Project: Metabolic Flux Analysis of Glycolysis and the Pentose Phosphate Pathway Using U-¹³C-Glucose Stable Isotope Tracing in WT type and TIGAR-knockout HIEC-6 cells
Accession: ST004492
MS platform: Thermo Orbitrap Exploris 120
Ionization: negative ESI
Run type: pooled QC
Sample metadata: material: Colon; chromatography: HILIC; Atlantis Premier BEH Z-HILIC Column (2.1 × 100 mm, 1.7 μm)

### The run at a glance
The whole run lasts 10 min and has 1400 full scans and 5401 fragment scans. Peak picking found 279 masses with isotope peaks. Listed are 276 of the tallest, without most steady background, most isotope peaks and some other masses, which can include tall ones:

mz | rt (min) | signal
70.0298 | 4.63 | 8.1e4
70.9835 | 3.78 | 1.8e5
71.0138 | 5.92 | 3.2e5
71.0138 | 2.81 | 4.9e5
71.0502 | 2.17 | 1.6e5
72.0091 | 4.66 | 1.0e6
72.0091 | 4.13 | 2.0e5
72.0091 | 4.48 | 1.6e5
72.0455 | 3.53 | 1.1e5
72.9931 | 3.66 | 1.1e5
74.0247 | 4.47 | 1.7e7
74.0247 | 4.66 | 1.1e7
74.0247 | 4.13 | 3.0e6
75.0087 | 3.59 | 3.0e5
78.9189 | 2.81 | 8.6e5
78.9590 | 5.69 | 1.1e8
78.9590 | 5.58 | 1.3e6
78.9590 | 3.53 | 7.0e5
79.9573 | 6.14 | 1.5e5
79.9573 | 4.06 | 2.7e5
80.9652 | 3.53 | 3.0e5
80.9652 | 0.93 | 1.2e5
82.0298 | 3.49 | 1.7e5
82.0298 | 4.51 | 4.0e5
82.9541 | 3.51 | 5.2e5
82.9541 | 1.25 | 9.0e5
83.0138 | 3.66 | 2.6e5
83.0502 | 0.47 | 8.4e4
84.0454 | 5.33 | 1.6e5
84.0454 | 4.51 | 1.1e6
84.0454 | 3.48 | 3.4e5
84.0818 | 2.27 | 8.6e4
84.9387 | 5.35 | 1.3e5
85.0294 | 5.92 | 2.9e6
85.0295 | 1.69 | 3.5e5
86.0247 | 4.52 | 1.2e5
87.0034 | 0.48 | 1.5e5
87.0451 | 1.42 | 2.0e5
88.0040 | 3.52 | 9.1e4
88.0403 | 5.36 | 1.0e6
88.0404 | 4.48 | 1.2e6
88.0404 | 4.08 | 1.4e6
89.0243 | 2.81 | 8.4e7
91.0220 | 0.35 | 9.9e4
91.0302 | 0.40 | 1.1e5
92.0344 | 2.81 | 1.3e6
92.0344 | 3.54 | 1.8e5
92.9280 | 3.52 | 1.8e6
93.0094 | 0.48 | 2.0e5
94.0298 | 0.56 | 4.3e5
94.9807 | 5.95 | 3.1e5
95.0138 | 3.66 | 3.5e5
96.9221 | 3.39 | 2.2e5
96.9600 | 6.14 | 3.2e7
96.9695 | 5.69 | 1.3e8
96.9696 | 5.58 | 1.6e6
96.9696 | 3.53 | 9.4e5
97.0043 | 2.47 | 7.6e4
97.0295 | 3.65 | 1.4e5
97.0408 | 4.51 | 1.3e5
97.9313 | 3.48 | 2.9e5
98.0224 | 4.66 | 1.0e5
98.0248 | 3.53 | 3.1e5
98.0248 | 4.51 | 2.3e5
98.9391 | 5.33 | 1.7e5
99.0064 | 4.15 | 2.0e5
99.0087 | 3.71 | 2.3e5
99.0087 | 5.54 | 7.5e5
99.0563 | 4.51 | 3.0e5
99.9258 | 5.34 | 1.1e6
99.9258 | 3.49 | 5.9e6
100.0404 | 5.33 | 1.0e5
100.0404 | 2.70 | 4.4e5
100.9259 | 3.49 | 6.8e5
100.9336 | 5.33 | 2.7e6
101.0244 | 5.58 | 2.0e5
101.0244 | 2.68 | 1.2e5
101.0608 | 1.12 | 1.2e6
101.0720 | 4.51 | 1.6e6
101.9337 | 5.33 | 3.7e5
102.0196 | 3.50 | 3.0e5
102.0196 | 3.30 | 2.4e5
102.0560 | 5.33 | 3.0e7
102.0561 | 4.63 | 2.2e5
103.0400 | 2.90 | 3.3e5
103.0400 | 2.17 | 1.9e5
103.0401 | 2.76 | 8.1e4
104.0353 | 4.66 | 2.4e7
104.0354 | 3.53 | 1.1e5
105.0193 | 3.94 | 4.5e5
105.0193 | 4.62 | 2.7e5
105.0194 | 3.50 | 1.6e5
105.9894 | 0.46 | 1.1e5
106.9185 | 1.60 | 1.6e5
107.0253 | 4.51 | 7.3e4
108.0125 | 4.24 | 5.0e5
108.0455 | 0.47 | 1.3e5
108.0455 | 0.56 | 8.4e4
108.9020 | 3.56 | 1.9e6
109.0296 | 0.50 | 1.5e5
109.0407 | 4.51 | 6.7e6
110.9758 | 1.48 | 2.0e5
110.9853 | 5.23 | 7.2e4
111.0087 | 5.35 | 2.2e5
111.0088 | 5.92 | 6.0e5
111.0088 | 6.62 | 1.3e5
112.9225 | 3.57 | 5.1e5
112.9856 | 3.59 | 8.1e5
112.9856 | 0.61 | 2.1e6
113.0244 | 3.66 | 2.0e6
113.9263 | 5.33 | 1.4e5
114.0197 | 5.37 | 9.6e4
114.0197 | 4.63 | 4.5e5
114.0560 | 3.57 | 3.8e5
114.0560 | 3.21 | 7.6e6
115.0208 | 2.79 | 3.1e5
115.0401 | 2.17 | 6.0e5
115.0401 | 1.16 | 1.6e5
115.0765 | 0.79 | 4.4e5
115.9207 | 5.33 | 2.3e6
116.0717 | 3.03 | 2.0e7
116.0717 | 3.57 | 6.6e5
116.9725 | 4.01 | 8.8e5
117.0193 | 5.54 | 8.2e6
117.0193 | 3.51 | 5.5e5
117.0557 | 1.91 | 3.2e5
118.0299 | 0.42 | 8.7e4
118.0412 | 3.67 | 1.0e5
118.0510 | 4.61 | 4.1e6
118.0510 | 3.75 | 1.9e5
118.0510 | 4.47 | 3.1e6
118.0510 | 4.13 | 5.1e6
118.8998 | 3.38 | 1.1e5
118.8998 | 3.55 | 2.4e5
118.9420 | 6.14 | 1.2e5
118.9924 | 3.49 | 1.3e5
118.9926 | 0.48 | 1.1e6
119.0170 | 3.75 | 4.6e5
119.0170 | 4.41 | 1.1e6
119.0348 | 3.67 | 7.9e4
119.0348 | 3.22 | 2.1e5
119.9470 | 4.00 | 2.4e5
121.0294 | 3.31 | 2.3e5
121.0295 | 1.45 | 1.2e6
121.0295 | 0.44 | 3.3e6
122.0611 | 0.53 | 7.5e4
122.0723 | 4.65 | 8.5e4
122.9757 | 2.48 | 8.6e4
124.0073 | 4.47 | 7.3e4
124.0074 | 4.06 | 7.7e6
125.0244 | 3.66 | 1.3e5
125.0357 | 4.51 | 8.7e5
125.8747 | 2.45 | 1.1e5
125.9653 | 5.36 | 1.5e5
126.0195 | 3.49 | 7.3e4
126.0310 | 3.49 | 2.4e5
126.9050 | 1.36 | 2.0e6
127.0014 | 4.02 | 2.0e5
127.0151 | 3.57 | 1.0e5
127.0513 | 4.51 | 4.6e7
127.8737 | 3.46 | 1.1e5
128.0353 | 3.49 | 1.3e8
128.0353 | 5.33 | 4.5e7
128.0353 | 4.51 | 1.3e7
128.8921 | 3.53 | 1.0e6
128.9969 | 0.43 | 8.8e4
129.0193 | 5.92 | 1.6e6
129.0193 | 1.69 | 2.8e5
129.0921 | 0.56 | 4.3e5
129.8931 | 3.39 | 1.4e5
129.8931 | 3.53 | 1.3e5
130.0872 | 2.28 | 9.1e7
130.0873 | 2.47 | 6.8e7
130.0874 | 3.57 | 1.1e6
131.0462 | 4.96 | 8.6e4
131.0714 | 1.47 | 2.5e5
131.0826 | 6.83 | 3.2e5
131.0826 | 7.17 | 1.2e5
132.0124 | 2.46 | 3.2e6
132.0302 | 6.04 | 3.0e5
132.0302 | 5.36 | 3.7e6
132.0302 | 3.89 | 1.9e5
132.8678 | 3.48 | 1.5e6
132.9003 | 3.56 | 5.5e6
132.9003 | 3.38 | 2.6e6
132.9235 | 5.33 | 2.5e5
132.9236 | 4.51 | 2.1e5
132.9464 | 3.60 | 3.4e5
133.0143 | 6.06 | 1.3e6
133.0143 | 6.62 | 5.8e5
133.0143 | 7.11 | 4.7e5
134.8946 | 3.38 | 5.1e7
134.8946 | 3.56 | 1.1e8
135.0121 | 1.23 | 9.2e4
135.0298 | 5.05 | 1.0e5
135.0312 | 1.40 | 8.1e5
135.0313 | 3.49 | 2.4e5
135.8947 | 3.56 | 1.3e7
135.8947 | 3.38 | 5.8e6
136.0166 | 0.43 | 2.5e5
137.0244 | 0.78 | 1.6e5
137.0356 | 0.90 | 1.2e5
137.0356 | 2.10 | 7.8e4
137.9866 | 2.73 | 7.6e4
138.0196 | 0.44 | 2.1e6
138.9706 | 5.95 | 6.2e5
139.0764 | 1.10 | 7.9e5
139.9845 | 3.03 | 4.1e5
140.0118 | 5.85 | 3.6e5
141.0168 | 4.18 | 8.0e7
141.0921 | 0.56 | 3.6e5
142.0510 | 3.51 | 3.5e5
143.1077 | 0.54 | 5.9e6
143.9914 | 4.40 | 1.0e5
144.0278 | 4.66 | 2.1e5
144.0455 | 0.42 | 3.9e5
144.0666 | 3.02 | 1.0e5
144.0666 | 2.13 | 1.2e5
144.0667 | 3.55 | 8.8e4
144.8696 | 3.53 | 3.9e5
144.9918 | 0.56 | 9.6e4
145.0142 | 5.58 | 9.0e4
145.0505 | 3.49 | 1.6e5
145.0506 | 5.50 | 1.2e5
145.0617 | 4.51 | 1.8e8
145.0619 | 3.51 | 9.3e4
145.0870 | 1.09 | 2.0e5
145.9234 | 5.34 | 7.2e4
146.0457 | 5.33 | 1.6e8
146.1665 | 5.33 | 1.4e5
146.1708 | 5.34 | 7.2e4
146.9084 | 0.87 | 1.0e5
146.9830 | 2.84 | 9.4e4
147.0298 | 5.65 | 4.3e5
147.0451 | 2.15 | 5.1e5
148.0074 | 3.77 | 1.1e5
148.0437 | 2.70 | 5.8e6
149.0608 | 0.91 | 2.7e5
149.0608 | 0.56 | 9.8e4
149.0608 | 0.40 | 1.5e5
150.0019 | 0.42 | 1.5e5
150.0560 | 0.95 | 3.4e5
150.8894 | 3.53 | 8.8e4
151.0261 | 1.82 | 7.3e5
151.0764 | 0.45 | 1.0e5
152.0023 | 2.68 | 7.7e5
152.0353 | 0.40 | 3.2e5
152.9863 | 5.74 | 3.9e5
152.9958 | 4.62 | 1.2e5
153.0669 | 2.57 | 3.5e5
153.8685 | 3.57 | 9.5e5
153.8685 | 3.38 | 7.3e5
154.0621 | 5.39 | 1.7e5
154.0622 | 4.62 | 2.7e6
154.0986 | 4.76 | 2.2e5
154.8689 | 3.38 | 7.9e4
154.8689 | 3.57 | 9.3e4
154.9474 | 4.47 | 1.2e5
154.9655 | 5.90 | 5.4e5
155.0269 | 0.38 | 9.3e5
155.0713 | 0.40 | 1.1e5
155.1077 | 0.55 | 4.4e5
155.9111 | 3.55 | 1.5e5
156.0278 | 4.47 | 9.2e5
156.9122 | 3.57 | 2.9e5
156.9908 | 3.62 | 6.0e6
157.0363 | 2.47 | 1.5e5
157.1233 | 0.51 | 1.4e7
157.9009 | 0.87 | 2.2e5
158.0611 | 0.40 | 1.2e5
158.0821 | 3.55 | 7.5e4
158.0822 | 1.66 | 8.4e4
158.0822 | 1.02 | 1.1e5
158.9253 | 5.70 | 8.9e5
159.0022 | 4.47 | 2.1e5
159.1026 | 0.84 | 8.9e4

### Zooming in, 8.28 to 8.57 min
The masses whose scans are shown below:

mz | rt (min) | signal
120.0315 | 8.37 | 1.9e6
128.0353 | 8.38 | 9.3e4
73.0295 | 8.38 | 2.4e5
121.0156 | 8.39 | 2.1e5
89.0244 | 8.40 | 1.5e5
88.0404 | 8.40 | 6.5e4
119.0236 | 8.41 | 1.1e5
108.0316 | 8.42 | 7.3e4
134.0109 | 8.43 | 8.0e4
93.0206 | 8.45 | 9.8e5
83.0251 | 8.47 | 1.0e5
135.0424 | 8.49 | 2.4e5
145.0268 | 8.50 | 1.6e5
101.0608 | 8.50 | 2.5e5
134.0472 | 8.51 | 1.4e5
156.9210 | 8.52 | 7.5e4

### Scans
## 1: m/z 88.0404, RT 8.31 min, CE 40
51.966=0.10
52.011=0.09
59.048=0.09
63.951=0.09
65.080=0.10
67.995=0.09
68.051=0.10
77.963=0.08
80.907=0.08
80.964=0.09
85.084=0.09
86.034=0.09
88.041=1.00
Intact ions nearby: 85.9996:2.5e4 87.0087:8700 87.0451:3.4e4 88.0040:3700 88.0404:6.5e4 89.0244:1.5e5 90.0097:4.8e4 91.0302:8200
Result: Best ion formula, uncertain: C3H6NO2-.

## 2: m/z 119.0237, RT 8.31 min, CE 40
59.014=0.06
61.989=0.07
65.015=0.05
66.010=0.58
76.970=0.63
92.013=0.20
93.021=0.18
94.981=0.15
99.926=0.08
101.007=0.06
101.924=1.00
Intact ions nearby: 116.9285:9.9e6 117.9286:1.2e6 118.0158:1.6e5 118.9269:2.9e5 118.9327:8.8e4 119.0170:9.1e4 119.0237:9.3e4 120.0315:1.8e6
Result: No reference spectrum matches. No confident formula. Low-mass fragments fit 59.014 C2H3O2-. The spectrum may be mixed.

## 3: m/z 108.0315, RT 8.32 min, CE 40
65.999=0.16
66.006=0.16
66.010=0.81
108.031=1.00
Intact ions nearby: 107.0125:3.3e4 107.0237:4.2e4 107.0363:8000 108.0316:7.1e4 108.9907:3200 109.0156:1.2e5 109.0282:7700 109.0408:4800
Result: Ion C3H2N5-, likely [M-H]- of C3H3N5; structure open. Estimated probability 0.78.

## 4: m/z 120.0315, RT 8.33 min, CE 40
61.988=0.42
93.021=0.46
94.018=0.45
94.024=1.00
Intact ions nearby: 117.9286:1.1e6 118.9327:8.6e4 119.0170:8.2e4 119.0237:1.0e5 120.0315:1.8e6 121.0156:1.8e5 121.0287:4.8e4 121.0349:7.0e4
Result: Best ion formula, uncertain: C4H2N5-. Much of the strong signal is not assigned to this ion.

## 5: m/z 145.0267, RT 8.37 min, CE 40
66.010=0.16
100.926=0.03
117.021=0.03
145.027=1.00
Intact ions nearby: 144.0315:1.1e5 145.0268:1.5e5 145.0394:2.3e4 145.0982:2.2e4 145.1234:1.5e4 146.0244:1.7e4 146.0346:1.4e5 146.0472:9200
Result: Best ion formula, uncertain: C5HN6-.

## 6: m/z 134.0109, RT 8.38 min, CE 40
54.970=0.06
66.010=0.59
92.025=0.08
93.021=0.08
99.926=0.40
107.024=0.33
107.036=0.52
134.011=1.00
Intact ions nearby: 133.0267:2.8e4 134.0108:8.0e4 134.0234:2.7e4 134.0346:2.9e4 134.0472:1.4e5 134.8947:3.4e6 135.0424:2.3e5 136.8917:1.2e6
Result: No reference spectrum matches. No confident formula. The spectrum may be mixed.

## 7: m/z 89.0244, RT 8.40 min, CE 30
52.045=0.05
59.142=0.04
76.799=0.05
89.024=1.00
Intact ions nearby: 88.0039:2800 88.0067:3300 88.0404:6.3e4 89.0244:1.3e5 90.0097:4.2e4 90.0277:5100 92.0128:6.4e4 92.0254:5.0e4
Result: Best ion formula, uncertain: C3H5O3-. Another ion of the same compound would help confirm this.

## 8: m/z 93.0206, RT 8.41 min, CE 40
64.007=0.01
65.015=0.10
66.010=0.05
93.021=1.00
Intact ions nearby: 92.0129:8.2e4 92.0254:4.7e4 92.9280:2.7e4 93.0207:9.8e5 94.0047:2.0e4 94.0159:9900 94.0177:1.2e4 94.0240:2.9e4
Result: Ion C3HN4-, likely [M-H]- of C3H2N4; structure open.

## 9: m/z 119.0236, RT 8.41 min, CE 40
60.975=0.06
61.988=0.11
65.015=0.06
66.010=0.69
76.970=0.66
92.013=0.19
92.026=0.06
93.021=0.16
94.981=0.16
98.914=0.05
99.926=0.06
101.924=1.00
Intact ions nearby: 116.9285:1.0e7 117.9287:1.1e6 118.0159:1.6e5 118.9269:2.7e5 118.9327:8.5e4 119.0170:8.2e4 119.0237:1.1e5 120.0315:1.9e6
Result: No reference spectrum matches. No confident formula. The spectrum may be mixed.

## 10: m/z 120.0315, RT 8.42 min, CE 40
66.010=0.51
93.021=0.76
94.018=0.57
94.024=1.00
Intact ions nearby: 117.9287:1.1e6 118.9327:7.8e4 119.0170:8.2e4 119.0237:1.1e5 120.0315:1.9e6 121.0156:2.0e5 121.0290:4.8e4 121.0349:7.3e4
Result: Ion C4H2N5-, likely [M-H]- of C4H3N5; structure open. Much of the strong signal is not assigned to this ion.

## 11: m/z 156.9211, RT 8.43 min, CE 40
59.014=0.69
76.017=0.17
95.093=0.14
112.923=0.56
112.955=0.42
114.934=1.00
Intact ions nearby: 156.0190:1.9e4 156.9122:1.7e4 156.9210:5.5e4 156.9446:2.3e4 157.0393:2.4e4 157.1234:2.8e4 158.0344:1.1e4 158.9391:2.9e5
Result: Reads as inorganic or metal-containing ion. Estimated probability 0.80. The spectrum may be mixed.

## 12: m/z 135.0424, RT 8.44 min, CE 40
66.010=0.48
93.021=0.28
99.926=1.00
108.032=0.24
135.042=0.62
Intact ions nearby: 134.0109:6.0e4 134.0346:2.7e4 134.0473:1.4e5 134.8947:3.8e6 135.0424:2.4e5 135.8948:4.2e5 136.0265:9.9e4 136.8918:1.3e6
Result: Ion C4H3N6-, likely [M-H]- of C4H4N6; structure open. The spectrum may be mixed.

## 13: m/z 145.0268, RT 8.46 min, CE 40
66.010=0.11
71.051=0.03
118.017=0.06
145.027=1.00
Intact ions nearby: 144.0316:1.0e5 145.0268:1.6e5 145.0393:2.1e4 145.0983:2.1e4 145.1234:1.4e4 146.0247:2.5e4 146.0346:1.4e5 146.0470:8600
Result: Ion C5HN6-, likely [M-H]- of C5H2N6; structure open.

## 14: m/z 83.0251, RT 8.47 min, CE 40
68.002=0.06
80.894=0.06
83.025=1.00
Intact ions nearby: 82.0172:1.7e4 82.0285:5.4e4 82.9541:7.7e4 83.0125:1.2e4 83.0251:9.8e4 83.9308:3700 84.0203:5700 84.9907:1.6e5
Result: Ion C3H3N2O-, likely [M-H]- of C3H4N2O; structure open. A better scan would help confirm this. Estimated probability 0.77. The spectrum may be mixed.
Chance of each structure for C3H4N2O [M-H]-: 0.23 Cyanoacetamide, N#CCC(N)=O | 0.77 other
Peak assignments: 68.002 C2N2O-• | 83.025 C3H3N2O- precursor

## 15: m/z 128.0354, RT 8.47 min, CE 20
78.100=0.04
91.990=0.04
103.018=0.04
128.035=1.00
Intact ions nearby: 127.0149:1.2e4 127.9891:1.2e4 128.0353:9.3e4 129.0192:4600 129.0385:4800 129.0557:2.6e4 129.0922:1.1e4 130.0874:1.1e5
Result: Best ion formula, uncertain: C5H6NO3-.

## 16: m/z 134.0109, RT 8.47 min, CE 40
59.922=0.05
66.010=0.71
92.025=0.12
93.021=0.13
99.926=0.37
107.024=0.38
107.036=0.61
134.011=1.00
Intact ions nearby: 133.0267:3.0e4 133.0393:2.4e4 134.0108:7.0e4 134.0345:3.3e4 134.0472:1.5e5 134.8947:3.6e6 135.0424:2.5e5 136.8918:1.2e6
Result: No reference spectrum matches. No confident formula. The spectrum may be mixed.

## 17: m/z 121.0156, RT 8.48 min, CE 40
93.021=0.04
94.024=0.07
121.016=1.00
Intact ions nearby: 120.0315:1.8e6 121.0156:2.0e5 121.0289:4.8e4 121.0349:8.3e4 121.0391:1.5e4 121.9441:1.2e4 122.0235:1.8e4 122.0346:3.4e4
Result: Best ion formula, uncertain: C4HN4O-. A better scan would help confirm this.

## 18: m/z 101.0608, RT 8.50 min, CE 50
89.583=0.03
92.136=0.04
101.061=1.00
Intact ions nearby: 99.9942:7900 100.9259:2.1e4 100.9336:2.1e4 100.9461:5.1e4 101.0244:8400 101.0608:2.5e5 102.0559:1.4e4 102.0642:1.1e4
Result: Best ion formula, uncertain: C5H9O2-. A better scan would help confirm this.

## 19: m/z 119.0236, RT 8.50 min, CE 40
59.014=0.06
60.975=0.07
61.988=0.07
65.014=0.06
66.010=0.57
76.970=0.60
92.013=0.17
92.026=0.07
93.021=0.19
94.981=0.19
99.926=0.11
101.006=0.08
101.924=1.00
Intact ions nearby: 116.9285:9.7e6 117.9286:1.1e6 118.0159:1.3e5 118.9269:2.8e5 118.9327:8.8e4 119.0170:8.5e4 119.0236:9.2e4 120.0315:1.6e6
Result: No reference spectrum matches. No confident formula. Low-mass fragments fit 59.014 C2H3O2-. The spectrum may be mixed.

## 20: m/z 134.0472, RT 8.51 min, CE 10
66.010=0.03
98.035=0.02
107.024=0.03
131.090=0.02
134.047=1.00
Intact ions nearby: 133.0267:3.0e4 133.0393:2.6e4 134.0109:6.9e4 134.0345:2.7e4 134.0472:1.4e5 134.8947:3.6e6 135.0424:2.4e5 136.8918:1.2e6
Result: Ion formula C5H4N5-; adduct and structure open. Estimated probability 0.99.

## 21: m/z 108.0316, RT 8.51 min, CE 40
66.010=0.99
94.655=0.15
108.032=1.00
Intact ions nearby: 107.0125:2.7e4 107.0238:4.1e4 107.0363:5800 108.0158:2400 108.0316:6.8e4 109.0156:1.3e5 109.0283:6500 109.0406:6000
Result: Ion C3H2N5-, likely [M-H]- of C3H3N5; structure open. A better scan would help confirm this. Estimated probability 0.73.

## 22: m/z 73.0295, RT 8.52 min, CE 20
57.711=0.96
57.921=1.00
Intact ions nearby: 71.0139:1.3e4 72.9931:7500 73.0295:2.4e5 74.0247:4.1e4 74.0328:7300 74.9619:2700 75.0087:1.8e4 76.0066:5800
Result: Ion formula C3H5O2-; adduct and structure open. A better scan would help confirm this. Much of the strong signal is not assigned to this ion.

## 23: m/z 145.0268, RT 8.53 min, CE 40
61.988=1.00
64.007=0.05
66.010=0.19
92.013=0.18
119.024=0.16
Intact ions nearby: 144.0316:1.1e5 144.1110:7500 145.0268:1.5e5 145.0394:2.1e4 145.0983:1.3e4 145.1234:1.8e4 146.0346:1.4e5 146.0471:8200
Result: Ion formula C5HN6-; adduct and structure open. A better scan would help confirm this. Much of the strong signal is not assigned to this ion.

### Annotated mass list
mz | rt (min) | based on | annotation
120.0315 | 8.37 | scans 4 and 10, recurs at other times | probably C4H3N5 [M-H]- (the spectrum may be mixed) (perhaps background, or a peak's tail)
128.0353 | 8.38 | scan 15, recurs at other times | tentatively C5H6NO3- (perhaps background, or a peak's tail)
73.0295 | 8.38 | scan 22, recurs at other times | probably C3H5O2- (the spectrum may be mixed) (perhaps background, or a peak's tail)
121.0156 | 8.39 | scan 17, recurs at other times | tentatively C4HN4O- (perhaps background, or a peak's tail)
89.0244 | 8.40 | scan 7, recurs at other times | tentatively C3H5O3- (perhaps background, or a peak's tail)
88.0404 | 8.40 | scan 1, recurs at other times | tentatively C3H6NO2- (perhaps background, or a peak's tail)
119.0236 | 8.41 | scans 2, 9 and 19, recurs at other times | unknown (perhaps background, or a peak's tail)
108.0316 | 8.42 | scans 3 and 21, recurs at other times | probably C3H3N5 [M-H]- (perhaps background, or a peak's tail)
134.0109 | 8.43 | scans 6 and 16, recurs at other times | unknown (perhaps background, or a peak's tail)
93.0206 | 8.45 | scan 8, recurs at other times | probably C3H2N4 [M-H]- (perhaps background, or a peak's tail)
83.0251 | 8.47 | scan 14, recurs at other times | probably C3H4N2O [M-H]- (the spectrum may be mixed) (perhaps background, or a peak's tail)
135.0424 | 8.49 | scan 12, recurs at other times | probably C4H4N6 [M-H]- (the spectrum may be mixed) (perhaps background, or a peak's tail)
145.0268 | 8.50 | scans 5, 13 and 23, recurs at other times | probably C5H2N6 [M-H]- (perhaps background, or a peak's tail)
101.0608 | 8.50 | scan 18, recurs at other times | tentatively C5H9O2- (perhaps background, or a peak's tail)
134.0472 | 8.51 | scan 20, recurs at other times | C5H4N5- (perhaps background, or a peak's tail)
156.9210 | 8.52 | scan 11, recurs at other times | probably an inorganic or metal-containing ion (perhaps background, or a peak's tail)